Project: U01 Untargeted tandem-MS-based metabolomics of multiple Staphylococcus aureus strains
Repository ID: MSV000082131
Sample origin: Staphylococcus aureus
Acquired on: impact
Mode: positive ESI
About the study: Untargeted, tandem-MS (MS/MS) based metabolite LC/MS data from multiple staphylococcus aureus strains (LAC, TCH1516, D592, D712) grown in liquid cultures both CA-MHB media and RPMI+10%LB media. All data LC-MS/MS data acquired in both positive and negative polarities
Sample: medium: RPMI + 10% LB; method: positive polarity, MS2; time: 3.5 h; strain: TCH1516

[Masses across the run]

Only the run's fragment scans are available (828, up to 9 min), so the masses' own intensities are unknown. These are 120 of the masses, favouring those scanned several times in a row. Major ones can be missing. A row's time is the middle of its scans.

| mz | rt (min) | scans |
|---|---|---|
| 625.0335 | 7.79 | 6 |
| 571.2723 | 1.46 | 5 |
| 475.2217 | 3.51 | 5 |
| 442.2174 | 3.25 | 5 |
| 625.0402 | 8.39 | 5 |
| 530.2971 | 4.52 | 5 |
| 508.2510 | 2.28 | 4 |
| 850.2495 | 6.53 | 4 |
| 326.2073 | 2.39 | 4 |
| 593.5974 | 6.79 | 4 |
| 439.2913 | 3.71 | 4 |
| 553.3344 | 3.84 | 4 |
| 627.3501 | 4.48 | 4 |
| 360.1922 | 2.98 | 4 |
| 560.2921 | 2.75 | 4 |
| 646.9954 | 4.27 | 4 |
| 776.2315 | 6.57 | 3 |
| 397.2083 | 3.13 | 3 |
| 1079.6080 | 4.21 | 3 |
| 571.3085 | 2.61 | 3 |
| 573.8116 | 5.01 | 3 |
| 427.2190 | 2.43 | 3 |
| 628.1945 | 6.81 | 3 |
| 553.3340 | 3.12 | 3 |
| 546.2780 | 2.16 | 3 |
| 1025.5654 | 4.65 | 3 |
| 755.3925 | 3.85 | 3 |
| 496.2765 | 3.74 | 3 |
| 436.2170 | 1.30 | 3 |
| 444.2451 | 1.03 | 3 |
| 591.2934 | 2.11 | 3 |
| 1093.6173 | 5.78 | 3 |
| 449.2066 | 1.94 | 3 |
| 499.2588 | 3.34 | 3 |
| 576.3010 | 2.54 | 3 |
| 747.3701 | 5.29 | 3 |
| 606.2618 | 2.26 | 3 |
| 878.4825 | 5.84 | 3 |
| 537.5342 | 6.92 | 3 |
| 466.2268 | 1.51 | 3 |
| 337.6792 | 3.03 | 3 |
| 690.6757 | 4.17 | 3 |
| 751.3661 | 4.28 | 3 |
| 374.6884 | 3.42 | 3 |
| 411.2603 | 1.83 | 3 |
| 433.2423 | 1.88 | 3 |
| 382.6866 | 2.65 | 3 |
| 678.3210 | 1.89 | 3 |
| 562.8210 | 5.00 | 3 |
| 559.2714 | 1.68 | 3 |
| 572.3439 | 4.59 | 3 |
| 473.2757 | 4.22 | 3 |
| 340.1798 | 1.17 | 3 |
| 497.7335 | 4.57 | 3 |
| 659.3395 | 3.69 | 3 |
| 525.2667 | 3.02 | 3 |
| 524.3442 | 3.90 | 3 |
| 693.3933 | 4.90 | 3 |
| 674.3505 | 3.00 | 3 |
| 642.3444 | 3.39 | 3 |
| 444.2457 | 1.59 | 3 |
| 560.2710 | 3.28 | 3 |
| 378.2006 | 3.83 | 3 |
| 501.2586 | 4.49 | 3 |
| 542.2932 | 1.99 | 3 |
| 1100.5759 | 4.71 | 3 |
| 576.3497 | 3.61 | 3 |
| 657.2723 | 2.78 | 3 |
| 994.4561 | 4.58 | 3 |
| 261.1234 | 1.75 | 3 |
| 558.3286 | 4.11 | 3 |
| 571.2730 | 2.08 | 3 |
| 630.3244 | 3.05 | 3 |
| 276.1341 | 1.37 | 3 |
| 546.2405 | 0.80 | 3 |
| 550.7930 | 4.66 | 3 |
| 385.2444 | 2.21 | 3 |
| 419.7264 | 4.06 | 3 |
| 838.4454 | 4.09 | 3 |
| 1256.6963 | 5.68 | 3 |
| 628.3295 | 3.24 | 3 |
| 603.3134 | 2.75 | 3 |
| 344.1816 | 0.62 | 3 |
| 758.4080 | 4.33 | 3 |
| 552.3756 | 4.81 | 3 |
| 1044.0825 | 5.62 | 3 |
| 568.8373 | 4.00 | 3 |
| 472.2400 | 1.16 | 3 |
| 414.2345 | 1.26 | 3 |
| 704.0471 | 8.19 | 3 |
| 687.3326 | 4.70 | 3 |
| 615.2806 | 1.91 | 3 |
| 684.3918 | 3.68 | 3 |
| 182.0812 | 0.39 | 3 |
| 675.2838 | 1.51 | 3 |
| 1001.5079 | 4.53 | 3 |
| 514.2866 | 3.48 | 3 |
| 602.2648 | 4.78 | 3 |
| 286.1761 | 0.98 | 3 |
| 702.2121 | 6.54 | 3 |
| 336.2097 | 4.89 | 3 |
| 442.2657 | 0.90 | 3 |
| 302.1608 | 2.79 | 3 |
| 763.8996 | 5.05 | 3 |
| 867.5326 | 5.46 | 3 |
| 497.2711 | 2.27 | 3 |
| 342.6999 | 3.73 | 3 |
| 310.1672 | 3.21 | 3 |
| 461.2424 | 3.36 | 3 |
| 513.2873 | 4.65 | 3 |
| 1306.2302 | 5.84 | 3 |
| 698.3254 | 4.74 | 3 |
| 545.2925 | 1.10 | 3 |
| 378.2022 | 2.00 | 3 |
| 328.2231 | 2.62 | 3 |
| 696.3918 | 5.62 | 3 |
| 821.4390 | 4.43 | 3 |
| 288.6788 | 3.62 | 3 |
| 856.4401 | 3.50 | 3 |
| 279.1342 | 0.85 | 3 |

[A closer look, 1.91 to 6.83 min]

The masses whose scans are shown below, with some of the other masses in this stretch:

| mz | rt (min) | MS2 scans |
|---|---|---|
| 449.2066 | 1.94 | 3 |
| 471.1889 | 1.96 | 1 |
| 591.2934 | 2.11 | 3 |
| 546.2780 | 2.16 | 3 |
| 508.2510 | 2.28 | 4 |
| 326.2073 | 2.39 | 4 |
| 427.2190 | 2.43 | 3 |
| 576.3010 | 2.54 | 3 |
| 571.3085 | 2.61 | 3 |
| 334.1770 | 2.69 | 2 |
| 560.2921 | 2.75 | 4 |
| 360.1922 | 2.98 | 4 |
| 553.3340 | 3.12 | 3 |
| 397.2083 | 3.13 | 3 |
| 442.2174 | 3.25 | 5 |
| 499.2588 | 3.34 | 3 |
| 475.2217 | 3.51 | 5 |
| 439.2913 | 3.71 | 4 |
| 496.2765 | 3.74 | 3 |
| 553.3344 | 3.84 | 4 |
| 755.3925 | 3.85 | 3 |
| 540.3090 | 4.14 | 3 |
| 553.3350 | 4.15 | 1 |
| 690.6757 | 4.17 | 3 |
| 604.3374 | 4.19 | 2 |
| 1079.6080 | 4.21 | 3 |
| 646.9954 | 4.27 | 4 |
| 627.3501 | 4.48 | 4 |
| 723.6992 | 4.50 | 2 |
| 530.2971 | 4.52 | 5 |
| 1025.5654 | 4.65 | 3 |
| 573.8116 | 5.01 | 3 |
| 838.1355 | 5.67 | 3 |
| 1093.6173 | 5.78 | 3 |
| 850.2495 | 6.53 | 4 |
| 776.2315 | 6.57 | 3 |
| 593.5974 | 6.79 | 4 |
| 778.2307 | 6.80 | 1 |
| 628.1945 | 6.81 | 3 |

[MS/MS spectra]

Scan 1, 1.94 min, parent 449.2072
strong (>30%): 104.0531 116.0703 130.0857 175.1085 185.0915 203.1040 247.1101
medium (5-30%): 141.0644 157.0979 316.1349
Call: [M+H]+ of C18H32N4O7S; a weak lead is CSCCC(NC(=O)C(NC(=O)C(N)C(C)O)C(C)O)C(=O)N1CCCC1C(=O)O or something close to it. Confidence 0.58.
Annotated peaks: 104.0531: C4H10NS+; 116.0703: C5H10NO2+; 130.0857: C6H12NO2+; 141.0644: C6H9N2O2+; 157.0979: C7H13N2O2+; 175.1085: C7H15N2O3+; 185.0915: C8H13N2O3+; 247.1101: C10H19N2O3S+

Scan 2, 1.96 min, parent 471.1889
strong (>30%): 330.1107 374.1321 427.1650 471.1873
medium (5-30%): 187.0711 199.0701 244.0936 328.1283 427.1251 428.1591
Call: Appears at about the same time as scan 1, and together they fit one molecule, C18H32N4O7S, as [M+H]+ there and [M+Na]+ here. So this ion is probably C18H32N4NaO7S+.
Annotated peaks: 427.1251: C15H24N4NaO7S+ (C3H8 lost); 471.1873: precursor

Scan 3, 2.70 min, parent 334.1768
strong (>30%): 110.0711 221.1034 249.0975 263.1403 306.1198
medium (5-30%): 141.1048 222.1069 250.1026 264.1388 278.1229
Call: [M+H]+ of C17H23N3O4; a weak lead is Ala-Pro-Phe, CC(N)C(=O)N1CCCC1C(=O)NC(Cc1ccccc1)C(=O)O or something close to it. Confidence 0.60.
Annotated peaks: 110.0711: C5H8N3+; 263.1403: C14H19N2O3+ (C3H5NO lost)

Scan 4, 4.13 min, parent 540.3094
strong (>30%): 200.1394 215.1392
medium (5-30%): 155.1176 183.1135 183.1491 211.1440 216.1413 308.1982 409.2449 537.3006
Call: Formula candidates: C27H46N3O6S+ 0.20.

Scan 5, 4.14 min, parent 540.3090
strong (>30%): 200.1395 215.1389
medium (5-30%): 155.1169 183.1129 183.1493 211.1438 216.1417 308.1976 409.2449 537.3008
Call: Formula candidates: C27H46N3O6S+ 0.32; C30H42N3O6+ 0.08.

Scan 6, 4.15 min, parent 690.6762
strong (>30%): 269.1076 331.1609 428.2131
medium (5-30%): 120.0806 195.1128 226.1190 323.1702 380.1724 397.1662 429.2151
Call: By mass alone: 120.0806 C8H10N+. Often a marker: 120.0806 (phenylalanine immonium); isomers are possible.

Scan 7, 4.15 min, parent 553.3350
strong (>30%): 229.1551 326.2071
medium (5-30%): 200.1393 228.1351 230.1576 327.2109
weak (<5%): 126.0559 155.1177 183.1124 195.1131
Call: [M+H]+ of C26H44N6O7; a weak lead is CCC(C)C(NC(=O)C(N)CC(N)=O)C(=O)N1CCCC1C(=O)N1CCCC1C(=O)NC(CC(C)C)C(=O)O or something close to it. Confidence 0.52.
Annotated peaks: 155.1177: C8H15N2O+; 183.1124: C9H15N2O2+; 200.1393: C9H18N3O2+; 229.1551: C11H21N2O3+; 326.2071: C16H28N3O4+

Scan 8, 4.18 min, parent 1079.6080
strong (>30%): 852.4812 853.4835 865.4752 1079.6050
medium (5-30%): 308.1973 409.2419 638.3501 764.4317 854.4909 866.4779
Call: [M+H]+ of C49H82N12O15; a weak lead is CCC(C)C(NC(=O)C(N)CC(N)=O)C(=O)N1CCCC1C(=O)N1CCCC1C(=O)NC(CC(C)C)C(=O)NC(C(=O)NC(CCC(N)=O)C(=O)NC(C(=O)N1CCCC1C(=O)NC(C(=O)O)C(C)C)C(C)O)C(C)O or something close to it. Confidence 0.51. Likely class: Polypeptides.
Chance of each structure for C49H82N12O15 [M+H]+: CCC(C)C(NC(=O)C(N)CC(N)=O)C(=O)N1CCCC1C(=O)N1CCCC1C(=O)NC(CC(C)C)C(=O)NC(C(=O)NC(CCC(N)=O)C(=O)NC(C(=O)N1CCCC1C(=O)NC(C(=O)O)C(C)C)C(C)O)C(C)O, p=0.34; CC(C)CC(NC(=O)C1CCCN1C(=O)C1CCCN1C(=O)C(CC(C)C)NC(=O)C(N)CC(N)=O)C(=O)NC(C(=O)NC(CCC(N)=O)C(=O)NC(C(=O)N1CCCC1C(=O)NC(C(=O)O)C(C)C)C(C)O)C(C)O (in silico), p=0.03; other, p=0.63
Annotated peaks: 308.1973: C16H26N3O3+; 1079.6050: precursor

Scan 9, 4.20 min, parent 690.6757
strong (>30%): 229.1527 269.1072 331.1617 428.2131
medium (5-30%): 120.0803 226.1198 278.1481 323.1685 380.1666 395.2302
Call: By mass alone: 120.0803 C8H10N+. Often a marker: 120.0803 (phenylalanine immonium); isomers are possible.

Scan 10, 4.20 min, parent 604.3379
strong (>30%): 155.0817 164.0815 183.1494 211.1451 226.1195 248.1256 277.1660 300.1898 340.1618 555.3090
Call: No confident match or formula.

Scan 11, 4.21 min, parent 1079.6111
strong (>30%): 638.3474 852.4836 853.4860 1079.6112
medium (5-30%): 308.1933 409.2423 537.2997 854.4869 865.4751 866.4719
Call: Ion C49H83N12O15+, likely [M+H]+ of C49H82N12O15; structure open. Confidence 0.90. Likely class: Polypeptides. A better scan would help confirm this.
Chance of each structure for C49H82N12O15 [M+H]+: CCC(C)C(NC(=O)C(N)CC(N)=O)C(=O)N1CCCC1C(=O)N1CCCC1C(=O)NC(CC(C)C)C(=O)NC(C(=O)NC(CCC(N)=O)C(=O)NC(C(=O)N1CCCC1C(=O)NC(C(=O)O)C(C)C)C(C)O)C(C)O, p=0.28; other, p=0.72

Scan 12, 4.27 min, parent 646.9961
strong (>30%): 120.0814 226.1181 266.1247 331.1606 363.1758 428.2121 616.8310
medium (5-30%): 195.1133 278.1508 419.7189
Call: By mass alone: 120.0814 C8H10N+. Often a marker: 120.0814 (phenylalanine immonium); isomers are possible.

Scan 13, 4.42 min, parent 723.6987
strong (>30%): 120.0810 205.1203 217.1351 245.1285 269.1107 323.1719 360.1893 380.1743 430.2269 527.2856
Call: By mass alone: 120.0810 C8H10N+. Often a marker: 120.0810 (phenylalanine immonium); isomers are possible.

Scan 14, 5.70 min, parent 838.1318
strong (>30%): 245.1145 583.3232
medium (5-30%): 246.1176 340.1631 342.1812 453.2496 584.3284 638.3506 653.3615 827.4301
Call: Not annotated.

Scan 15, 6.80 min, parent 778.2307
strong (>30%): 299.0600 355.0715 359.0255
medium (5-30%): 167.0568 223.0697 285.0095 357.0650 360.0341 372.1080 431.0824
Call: Likely siloxane background ion. Confidence 0.95.

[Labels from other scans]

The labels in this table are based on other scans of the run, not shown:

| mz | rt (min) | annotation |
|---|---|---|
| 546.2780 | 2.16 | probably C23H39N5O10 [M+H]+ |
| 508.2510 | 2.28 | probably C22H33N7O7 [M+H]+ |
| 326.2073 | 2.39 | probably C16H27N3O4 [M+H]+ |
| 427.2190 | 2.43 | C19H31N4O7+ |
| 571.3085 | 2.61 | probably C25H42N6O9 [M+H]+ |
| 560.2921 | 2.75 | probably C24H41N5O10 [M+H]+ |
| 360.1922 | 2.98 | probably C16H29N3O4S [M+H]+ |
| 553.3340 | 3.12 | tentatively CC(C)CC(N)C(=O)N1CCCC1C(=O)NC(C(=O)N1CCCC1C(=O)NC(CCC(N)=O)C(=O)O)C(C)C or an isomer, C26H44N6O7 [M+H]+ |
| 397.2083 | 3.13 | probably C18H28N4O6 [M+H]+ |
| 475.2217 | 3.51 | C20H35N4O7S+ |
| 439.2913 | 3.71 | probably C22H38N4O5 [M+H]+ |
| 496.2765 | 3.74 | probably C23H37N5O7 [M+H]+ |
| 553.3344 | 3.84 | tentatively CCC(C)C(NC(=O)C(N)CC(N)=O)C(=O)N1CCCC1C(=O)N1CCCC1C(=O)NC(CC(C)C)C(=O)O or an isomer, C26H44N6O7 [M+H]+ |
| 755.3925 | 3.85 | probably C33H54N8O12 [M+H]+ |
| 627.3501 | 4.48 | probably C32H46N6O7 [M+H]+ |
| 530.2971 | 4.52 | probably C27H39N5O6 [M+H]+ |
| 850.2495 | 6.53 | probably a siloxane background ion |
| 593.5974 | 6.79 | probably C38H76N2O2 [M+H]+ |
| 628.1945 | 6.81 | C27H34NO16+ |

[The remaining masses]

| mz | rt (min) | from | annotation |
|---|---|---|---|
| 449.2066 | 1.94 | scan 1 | tentatively CSCCC(NC(=O)C(NC(=O)C(N)C(C)O)C(C)O)C(=O)N1CCCC1C(=O)O or an isomer, C18H32N4O7S [M+H]+ |
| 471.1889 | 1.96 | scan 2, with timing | probably [M+Na]+ of the molecule that gives 449.2066 (C18H32N4O7S) |
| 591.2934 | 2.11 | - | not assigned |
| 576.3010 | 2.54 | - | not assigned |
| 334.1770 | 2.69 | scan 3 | tentatively Ala-Pro-Phe or an isomer, C17H23N3O4 [M+H]+ |
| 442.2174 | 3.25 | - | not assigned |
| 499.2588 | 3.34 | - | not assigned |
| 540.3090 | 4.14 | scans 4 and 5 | not assigned |
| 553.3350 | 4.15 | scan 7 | tentatively CCC(C)C(NC(=O)C(N)CC(N)=O)C(=O)N1CCCC1C(=O)N1CCCC1C(=O)NC(CC(C)C)C(=O)O or an isomer, C26H44N6O7 [M+H]+ |
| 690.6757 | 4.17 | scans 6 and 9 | not assigned |
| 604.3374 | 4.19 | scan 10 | not assigned |
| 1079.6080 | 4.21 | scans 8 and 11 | tentatively CCC(C)C(NC(=O)C(N)CC(N)=O)C(=O)N1CCCC1C(=O)N1CCCC1C(=O)NC(CC(C)C)C(=O)NC(C(=O)NC(CCC(N)=O)C(=O)NC(C(=O)N1CCCC1C(=O)NC(C(=O)O)C(C)C)C(C)O)C(C)O or an isomer, C49H82N12O15 [M+H]+ |
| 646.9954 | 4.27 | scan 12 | not assigned |
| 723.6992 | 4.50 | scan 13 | not assigned |
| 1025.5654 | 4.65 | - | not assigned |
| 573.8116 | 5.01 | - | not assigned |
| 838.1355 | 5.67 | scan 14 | not assigned |
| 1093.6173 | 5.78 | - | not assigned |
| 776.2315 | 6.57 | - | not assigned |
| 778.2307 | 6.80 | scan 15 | probably a siloxane background ion |

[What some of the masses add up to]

- At 1.94 min, 2 masses probably come from one molecule, tentatively CSCCC(NC(=O)C(NC(=O)C(N)C(C)O)C(C)O)C(=O)N1CCCC1C(=O)O or an isomer (C18H32N4O7S): 449.2066 [M+H]+ and 471.1889 [M+Na]+.